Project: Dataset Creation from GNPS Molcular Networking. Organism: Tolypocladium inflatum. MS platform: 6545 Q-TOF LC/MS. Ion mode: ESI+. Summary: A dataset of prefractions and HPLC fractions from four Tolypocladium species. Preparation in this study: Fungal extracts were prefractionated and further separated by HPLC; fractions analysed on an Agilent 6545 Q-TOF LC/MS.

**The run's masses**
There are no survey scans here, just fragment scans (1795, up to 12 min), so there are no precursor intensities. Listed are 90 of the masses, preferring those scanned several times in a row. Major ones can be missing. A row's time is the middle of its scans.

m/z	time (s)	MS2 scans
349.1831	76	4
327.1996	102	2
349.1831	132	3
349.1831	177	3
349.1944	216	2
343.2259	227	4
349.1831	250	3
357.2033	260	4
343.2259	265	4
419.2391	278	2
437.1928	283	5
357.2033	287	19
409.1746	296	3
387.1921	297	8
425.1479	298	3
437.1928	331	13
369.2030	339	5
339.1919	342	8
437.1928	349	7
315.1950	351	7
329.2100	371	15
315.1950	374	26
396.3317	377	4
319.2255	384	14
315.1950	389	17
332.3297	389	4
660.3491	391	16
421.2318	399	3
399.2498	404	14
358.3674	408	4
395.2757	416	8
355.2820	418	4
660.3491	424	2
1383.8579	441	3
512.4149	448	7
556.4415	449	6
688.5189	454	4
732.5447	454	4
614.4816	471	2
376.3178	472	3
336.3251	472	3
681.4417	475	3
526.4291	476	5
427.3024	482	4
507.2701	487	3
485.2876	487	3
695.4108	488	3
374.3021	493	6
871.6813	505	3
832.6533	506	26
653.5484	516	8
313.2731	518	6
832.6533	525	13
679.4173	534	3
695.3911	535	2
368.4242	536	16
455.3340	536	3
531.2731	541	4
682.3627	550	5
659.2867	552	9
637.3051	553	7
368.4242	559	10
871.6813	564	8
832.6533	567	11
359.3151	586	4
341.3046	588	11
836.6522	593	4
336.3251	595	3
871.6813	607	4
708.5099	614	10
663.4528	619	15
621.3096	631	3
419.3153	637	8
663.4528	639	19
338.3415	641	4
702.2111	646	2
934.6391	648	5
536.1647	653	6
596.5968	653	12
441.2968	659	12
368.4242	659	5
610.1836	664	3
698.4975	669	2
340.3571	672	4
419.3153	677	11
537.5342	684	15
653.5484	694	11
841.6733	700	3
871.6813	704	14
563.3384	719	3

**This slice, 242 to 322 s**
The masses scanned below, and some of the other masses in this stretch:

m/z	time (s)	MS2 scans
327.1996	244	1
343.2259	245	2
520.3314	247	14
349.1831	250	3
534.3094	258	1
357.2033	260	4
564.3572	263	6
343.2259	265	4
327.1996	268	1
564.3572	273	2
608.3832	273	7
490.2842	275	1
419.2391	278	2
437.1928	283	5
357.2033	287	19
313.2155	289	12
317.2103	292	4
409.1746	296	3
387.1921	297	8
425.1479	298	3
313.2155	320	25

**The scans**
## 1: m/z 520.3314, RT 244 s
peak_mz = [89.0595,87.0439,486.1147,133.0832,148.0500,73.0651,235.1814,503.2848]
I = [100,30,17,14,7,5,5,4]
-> [M+NH4]+ of C22H46O12: undecaethylene glycol, OCCOCCOCCOCCOCCOCCOCCOCCOCCOCCOCCO. Estimated probability 0.91. Likely class: Organooxygen compounds.
Fragment ions: m/z 89.0595 C4H9O2+ (*CCOCCO); m/z 87.0439 C4H7O2+; m/z 73.0651 C4H9O+
Ranked candidates for C22H46O12 [M+NH4]+: undecaethylene glycol, OCCOCCOCCOCCOCCOCCOCCOCCOCCOCCOCCO 0.91; none of these 0.09

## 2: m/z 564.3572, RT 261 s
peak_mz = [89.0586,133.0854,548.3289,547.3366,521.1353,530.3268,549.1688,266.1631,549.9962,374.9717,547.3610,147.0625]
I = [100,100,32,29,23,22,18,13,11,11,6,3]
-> The ion is C24H54NO13+. Estimated probability 1.00. Likely class: Organooxygen compounds.
Fragment ions: m/z 548.3289 C23H50NO13+ (loss of CH4); m/z 133.0854 C6H13O3+; m/z 89.0586 C4H9O2+

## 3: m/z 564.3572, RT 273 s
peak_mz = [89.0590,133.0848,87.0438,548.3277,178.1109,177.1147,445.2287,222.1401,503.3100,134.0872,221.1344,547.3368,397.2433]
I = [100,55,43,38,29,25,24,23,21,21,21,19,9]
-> The ion is C24H54NO13+. Estimated probability 1.00. Likely class: Organooxygen compounds.
Fragment ions: m/z 548.3277 C23H50NO13+ (loss of CH4); m/z 222.1401 C17H18+•; m/z 177.1147 C11H15NO+•; m/z 133.0848 C6H13O3+; m/z 89.0590 C4H9O2+; m/z 87.0438 C4H7O2+

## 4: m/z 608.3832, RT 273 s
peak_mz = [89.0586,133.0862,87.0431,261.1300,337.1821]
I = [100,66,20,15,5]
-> HO-PEG13-OH, OCCOCCOCCOCCOCCOCCOCCOCCOCCOCCOCCOCCOCCO or a close isomer (C26H54O14, [M+NH4]+). Estimated probability 0.95. Likely class: Organooxygen compounds.
Fragment ions: m/z 133.0862 C6H13O3+; m/z 89.0586 C4H9O2+; m/z 87.0431 C4H7O2+
Ranked candidates for C26H54O14 [M+NH4]+: HO-PEG13-OH, OCCOCCOCCOCCOCCOCCOCCOCCOCCOCCOCCOCCOCCO 0.48; none of these 0.52

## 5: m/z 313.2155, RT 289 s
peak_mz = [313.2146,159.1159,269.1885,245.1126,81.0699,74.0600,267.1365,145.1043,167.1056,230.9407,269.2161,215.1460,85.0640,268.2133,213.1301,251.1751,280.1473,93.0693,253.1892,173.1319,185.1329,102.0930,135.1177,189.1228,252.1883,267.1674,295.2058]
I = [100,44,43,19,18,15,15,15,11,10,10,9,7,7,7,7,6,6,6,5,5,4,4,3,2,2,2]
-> The ion is C21H29O2+. Estimated probability 0.93.
Fragment ions: m/z 313.2146 C21H29O2+ precursor; m/z 295.2058 C21H27O+ (loss of H2O); m/z 269.1885 C19H25O+ (loss of C2H4O); m/z 185.1329 C14H17+ (loss of C7H12O2); m/z 173.1319 C13H17+ (loss of C8H12O2); m/z 167.1056 C10H15O2+ (loss of C11H14); m/z 159.1159 C12H15+ (loss of C9H14O2); m/z 135.1177 C10H15+ (loss of C11H14O2); m/z 93.0693 C7H9+; m/z 85.0640 C5H9O+; m/z 81.0699 C6H9+

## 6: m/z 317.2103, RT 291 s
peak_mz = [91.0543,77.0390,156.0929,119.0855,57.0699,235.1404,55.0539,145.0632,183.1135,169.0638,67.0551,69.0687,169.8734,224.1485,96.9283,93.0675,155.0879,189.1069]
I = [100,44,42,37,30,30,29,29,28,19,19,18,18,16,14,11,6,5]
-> The ion is C20H29O3+. Estimated probability 0.99.
Fragment ions: m/z 169.0638 C12H9O+; m/z 156.0929 C12H12+•; m/z 119.0855 C9H11+ (loss of C11H18O3); m/z 91.0543 C7H7+; m/z 77.0390 C6H5+; m/z 67.0551 C5H7+; m/z 57.0699 C4H9+; m/z 55.0539 C4H7+
Ranked candidates for C20H32O5 [M+H-2H2O]+: PGI2, CCCCCC(O)C=CC1C(O)CC2OC(=CCCCC(=O)O)CC21 0.23; Prostaglandin H2, CCCCCC(O)C=CC1C2CC(OO2)C1CC=CCCCC(=O)O 0.04; PGD2 (LMFA03010004), CCCCCC(O)C=CC1C(=O)CC(O)C1CC=CCCCC(=O)O 0.03; none of these 0.70

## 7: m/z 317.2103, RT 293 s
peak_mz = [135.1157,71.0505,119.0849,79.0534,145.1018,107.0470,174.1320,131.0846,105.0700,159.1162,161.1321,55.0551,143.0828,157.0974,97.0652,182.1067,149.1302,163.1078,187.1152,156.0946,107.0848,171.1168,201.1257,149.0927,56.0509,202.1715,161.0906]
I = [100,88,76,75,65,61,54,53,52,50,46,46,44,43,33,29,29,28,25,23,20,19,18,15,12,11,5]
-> C20H29O3+; most likely C20H28O3 as [M+H]+. No structure assigned. Estimated probability 0.79.
Fragment ions: m/z 202.1715 C15H22+•; m/z 171.1168 C13H15+ (loss of C7H14O3); m/z 161.1321 C12H17+ (loss of C8H12O3); m/z 159.1162 C12H15+ (loss of C8H14O3); m/z 145.1018 C11H13+ (loss of C9H16O3); m/z 135.1157 C10H15+ (loss of C10H14O3); m/z 131.0846 C10H11+ (loss of C10H18O3); m/z 119.0849 C9H11+ (loss of C11H18O3); m/z 107.0848 C8H11+; m/z 105.0700 C8H9+; m/z 97.0652 C6H9O+; m/z 79.0534 C6H7+; m/z 55.0551 C4H7+

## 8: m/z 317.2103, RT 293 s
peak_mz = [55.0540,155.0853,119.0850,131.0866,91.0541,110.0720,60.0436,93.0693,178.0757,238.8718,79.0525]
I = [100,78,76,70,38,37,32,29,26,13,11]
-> The ion is C20H29O3+. Estimated probability 0.95.
Fragment ions: m/z 155.0853 C12H11+ (loss of C8H18O3); m/z 119.0850 C9H11+ (loss of C11H18O3); m/z 93.0693 C7H9+; m/z 91.0541 C7H7+; m/z 55.0540 C4H7+

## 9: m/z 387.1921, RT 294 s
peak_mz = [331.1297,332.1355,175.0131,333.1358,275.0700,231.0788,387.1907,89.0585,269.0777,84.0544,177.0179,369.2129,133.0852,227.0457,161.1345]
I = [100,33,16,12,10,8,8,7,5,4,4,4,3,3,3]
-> Tentative composition C19H32O6P+. A better scan would help confirm this. Estimated probability 0.73.
Fragment ions: m/z 387.1907 C19H32O6P+ precursor; m/z 331.1297 C15H24O6P+ (loss of C4H8); m/z 231.0788 C10H16O4P+ (loss of C9H16O2)
Ranked candidates for C19H31O6P [M+H]+: CC(C)(C)c1ccc(OP2(=O)OCC(CO)(CO)CO2)c(C(C)(C)C)c1 (in silico) 0.11; none of these 0.89

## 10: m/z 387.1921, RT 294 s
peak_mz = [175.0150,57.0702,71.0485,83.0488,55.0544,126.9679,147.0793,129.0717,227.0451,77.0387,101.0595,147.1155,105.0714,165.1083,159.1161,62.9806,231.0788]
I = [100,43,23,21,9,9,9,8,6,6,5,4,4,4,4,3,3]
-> C19H32O6P+; most likely C19H31O6P as [M+H]+. No structure assigned. Estimated probability 0.73.
Fragment ions: m/z 227.0451 C10H12O4P+ (loss of C9H20O2); m/z 175.0150 C6H8O4P+; m/z 147.0793 C10H11O+; m/z 101.0595 C5H9O2+; m/z 83.0488 C5H7O+; m/z 77.0387 C6H5+; m/z 71.0485 C4H7O+; m/z 57.0702 C4H9+; m/z 55.0544 C4H7+
Ranked candidates for C19H31O6P [M+H]+: CC(C)(C)c1ccc(OP2(=O)OCC(CO)(CO)CO2)c(C(C)(C)C)c1 (in silico) 0.17; none of these 0.83

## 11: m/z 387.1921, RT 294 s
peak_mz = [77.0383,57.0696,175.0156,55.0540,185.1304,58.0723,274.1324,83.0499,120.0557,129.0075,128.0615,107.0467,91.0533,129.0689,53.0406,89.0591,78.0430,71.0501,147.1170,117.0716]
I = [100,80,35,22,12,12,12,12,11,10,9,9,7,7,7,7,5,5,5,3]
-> Tentative composition C19H32O6P+. Estimated probability 0.55.
Fragment ions: m/z 175.0156 C6H8O4P+; m/z 147.1170 C11H15+; m/z 129.0689 C10H9+; m/z 91.0533 C7H7+; m/z 89.0591 C4H9O2+; m/z 83.0499 C5H7O+; m/z 77.0383 C6H5+; m/z 57.0696 C4H9+; m/z 55.0540 C4H7+

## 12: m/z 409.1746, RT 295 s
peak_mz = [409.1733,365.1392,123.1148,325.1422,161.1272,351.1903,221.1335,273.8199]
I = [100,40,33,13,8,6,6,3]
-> Elutes with scan 10, and the two masses fit one molecule, C19H31O6P, as [M+H]+ there and [M+Na]+ here. Without that clue: Tentative composition C21H26N2NaO5+. This ion alone may not settle the call.

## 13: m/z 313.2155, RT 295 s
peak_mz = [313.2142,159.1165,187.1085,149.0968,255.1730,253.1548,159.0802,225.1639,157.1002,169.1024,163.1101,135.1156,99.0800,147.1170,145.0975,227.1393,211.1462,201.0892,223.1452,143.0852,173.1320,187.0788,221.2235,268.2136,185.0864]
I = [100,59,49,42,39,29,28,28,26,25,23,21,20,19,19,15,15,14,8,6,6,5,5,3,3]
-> C21H29O2+; most likely C21H28O2 as [M+H]+. No structure assigned. Estimated probability 0.81.
Fragment ions: m/z 313.2142 C21H29O2+ precursor; m/z 255.1730 C18H23O+ (loss of C3H6O); m/z 225.1639 C17H21+ (loss of C4H8O2); m/z 173.1320 C13H17+ (loss of C8H12O2); m/z 159.1165 C12H15+ (loss of C9H14O2); m/z 159.0802 C11H11O+ (loss of C10H18O); m/z 157.1002 C12H13+ (loss of C9H16O2); m/z 149.0968 C10H13O+ (loss of C11H16O); m/z 147.1170 C11H15+ (loss of C10H14O2); m/z 143.0852 C11H11+ (loss of C10H18O2); m/z 135.1156 C10H15+ (loss of C11H14O2); m/z 99.0800 C6H11O+
Ranked candidates for C21H28O2 [M+H]+: CC1(C)CC2C(=C3CCC(=O)C=C31)C=CC1(C)C2CCC1(C)O 0.38; CC1(C)CC2=C3C=CC4(C)C(CCC4(C)O)C3CCC2=CC1=O 0.26; CC1=CC(=O)C=C2C(C)CC3C4CCC(=O)C4(C)CCC3C12C 0.07; none of these 0.29

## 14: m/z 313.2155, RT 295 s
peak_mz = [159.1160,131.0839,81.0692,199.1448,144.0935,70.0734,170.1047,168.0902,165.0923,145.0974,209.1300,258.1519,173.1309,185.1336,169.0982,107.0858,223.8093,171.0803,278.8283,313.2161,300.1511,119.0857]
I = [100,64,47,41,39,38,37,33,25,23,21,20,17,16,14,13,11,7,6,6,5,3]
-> The ion is C21H29O2+. Much of the strong signal is not assigned to this ion.

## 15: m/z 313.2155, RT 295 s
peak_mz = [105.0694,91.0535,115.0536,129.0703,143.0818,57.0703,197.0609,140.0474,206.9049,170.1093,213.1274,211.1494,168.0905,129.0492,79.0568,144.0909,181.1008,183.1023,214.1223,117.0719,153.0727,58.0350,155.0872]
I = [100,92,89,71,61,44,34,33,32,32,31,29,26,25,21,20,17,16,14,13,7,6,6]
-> The ion is C21H29O2+. Estimated probability 0.96.
Fragment ions: m/z 213.1274 C15H17O+ (loss of C6H12O); m/z 181.1008 C14H13+ (loss of C7H16O2); m/z 170.1093 C13H14+•; m/z 129.0703 C10H9+ (loss of C11H20O2); m/z 115.0536 C9H7+ (loss of C12H22O2); m/z 105.0694 C8H9+; m/z 91.0535 C7H7+; m/z 57.0703 C4H9+

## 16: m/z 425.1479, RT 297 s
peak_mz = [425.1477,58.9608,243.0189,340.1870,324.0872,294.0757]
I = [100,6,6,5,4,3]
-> Appears at about the same time as scan 10, and the two masses fit one molecule, C19H31O6P, as [M+H]+ there and [M+K]+ here. That would make the ion C19H31KO6P+.

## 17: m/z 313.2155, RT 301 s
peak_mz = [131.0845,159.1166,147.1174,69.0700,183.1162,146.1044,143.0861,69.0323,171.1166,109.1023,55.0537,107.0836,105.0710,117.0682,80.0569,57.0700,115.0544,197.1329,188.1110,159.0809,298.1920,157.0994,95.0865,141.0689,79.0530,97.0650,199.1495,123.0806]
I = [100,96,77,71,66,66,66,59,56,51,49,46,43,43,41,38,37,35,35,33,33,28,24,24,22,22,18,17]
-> The ion is C21H29O2+. Estimated probability 0.98.
Fragment ions: m/z 298.1920 C20H26O2+•; m/z 197.1329 C15H17+ (loss of C6H12O2); m/z 183.1162 C14H15+ (loss of C7H14O2); m/z 171.1166 C13H15+ (loss of C8H14O2); m/z 159.1166 C12H15+ (loss of C9H14O2); m/z 159.0809 C11H11O+ (loss of C10H18O); m/z 147.1174 C11H15+ (loss of C10H14O2); m/z 143.0861 C11H11+ (loss of C10H18O2); m/z 141.0689 C11H9+ (loss of C10H20O2); m/z 131.0845 C10H11+ (loss of C11H18O2); m/z 123.0806 C8H11O+ (loss of C13H18O); m/z 115.0544 C9H7+ (loss of C12H22O2); m/z 97.0650 C6H9O+; m/z 69.0700 C5H9+; m/z 57.0700 C4H9+; m/z 55.0537 C4H7+
Ranked candidates for C21H28O2 [M+H]+: dydrogesterone, CC(=O)C1CCC2C3C=CC4=CC(=O)CCC4(C)C3CCC12C 0.19; none of these 0.81

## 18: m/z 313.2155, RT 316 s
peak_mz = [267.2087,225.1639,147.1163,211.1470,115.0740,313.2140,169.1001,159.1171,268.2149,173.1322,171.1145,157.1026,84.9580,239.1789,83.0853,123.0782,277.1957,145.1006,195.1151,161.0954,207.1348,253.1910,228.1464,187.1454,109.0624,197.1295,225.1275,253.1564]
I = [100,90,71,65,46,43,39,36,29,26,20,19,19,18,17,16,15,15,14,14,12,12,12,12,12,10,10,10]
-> The ion is C21H29O2+. Estimated probability 1.00.
Fragment ions: m/z 313.2140 C21H29O2+ precursor; m/z 277.1957 C21H25+ (loss of 2 H2O); m/z 267.2087 C20H27+ (loss of CH2O2); m/z 239.1789 C18H23+ (loss of C3H6O2); m/z 225.1639 C17H21+ (loss of C4H8O2); m/z 225.1275 C16H17O+ (loss of C5H12O); m/z 211.1470 C16H19+ (loss of C5H10O2); m/z 173.1322 C13H17+ (loss of C8H12O2); m/z 169.1001 C13H13+ (loss of C8H16O2); m/z 161.0954 C11H13O+ (loss of C10H16O); m/z 159.1171 C12H15+ (loss of C9H14O2); m/z 147.1163 C11H15+ (loss of C10H14O2); m/z 145.1006 C11H13+ (loss of C10H16O2); m/z 83.0853 C6H11+

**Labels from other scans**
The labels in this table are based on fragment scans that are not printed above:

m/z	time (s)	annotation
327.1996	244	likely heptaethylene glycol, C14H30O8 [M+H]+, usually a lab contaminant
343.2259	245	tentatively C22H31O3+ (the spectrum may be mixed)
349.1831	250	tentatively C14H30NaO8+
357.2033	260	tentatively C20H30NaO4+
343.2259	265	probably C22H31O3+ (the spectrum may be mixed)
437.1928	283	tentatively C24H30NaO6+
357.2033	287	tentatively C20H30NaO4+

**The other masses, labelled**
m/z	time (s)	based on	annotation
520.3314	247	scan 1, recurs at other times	undecaethylene glycol, C22H46O12 [M+NH4]+, usually a lab contaminant (perhaps background, or a peak's tail)
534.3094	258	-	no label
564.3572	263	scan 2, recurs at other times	C24H54NO13+ (perhaps background, or a peak's tail)
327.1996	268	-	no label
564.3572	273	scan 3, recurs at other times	C24H54NO13+ (perhaps background, or a peak's tail)
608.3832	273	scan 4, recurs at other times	HO-PEG13-OH or an isomer, C26H54O14 [M+NH4]+, usually a lab contaminant (perhaps background, or a peak's tail)
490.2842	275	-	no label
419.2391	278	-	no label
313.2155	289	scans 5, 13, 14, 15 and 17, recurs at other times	probably C21H28O2 [M+H]+ (perhaps background, or a peak's tail)
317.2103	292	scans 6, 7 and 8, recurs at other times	probably C20H28O3 [M+H]+ (perhaps background, or a peak's tail)
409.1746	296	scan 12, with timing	tentatively C21H26N2NaO5+, though it may just be [M+Na]+ of the molecule that gives 387.1921 (C19H31O6P)
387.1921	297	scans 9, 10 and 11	probably C19H31O6P [M+H]+
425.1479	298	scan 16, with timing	probably [M+K]+ of the molecule that gives 387.1921 (C19H31O6P)
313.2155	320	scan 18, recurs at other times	C21H29O2+ (perhaps background, or a peak's tail)

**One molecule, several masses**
- At 297 s, 2 masses probably come from one molecule, C19H31O6P: 387.1921 [M+H]+ and 425.1479 [M+K]+.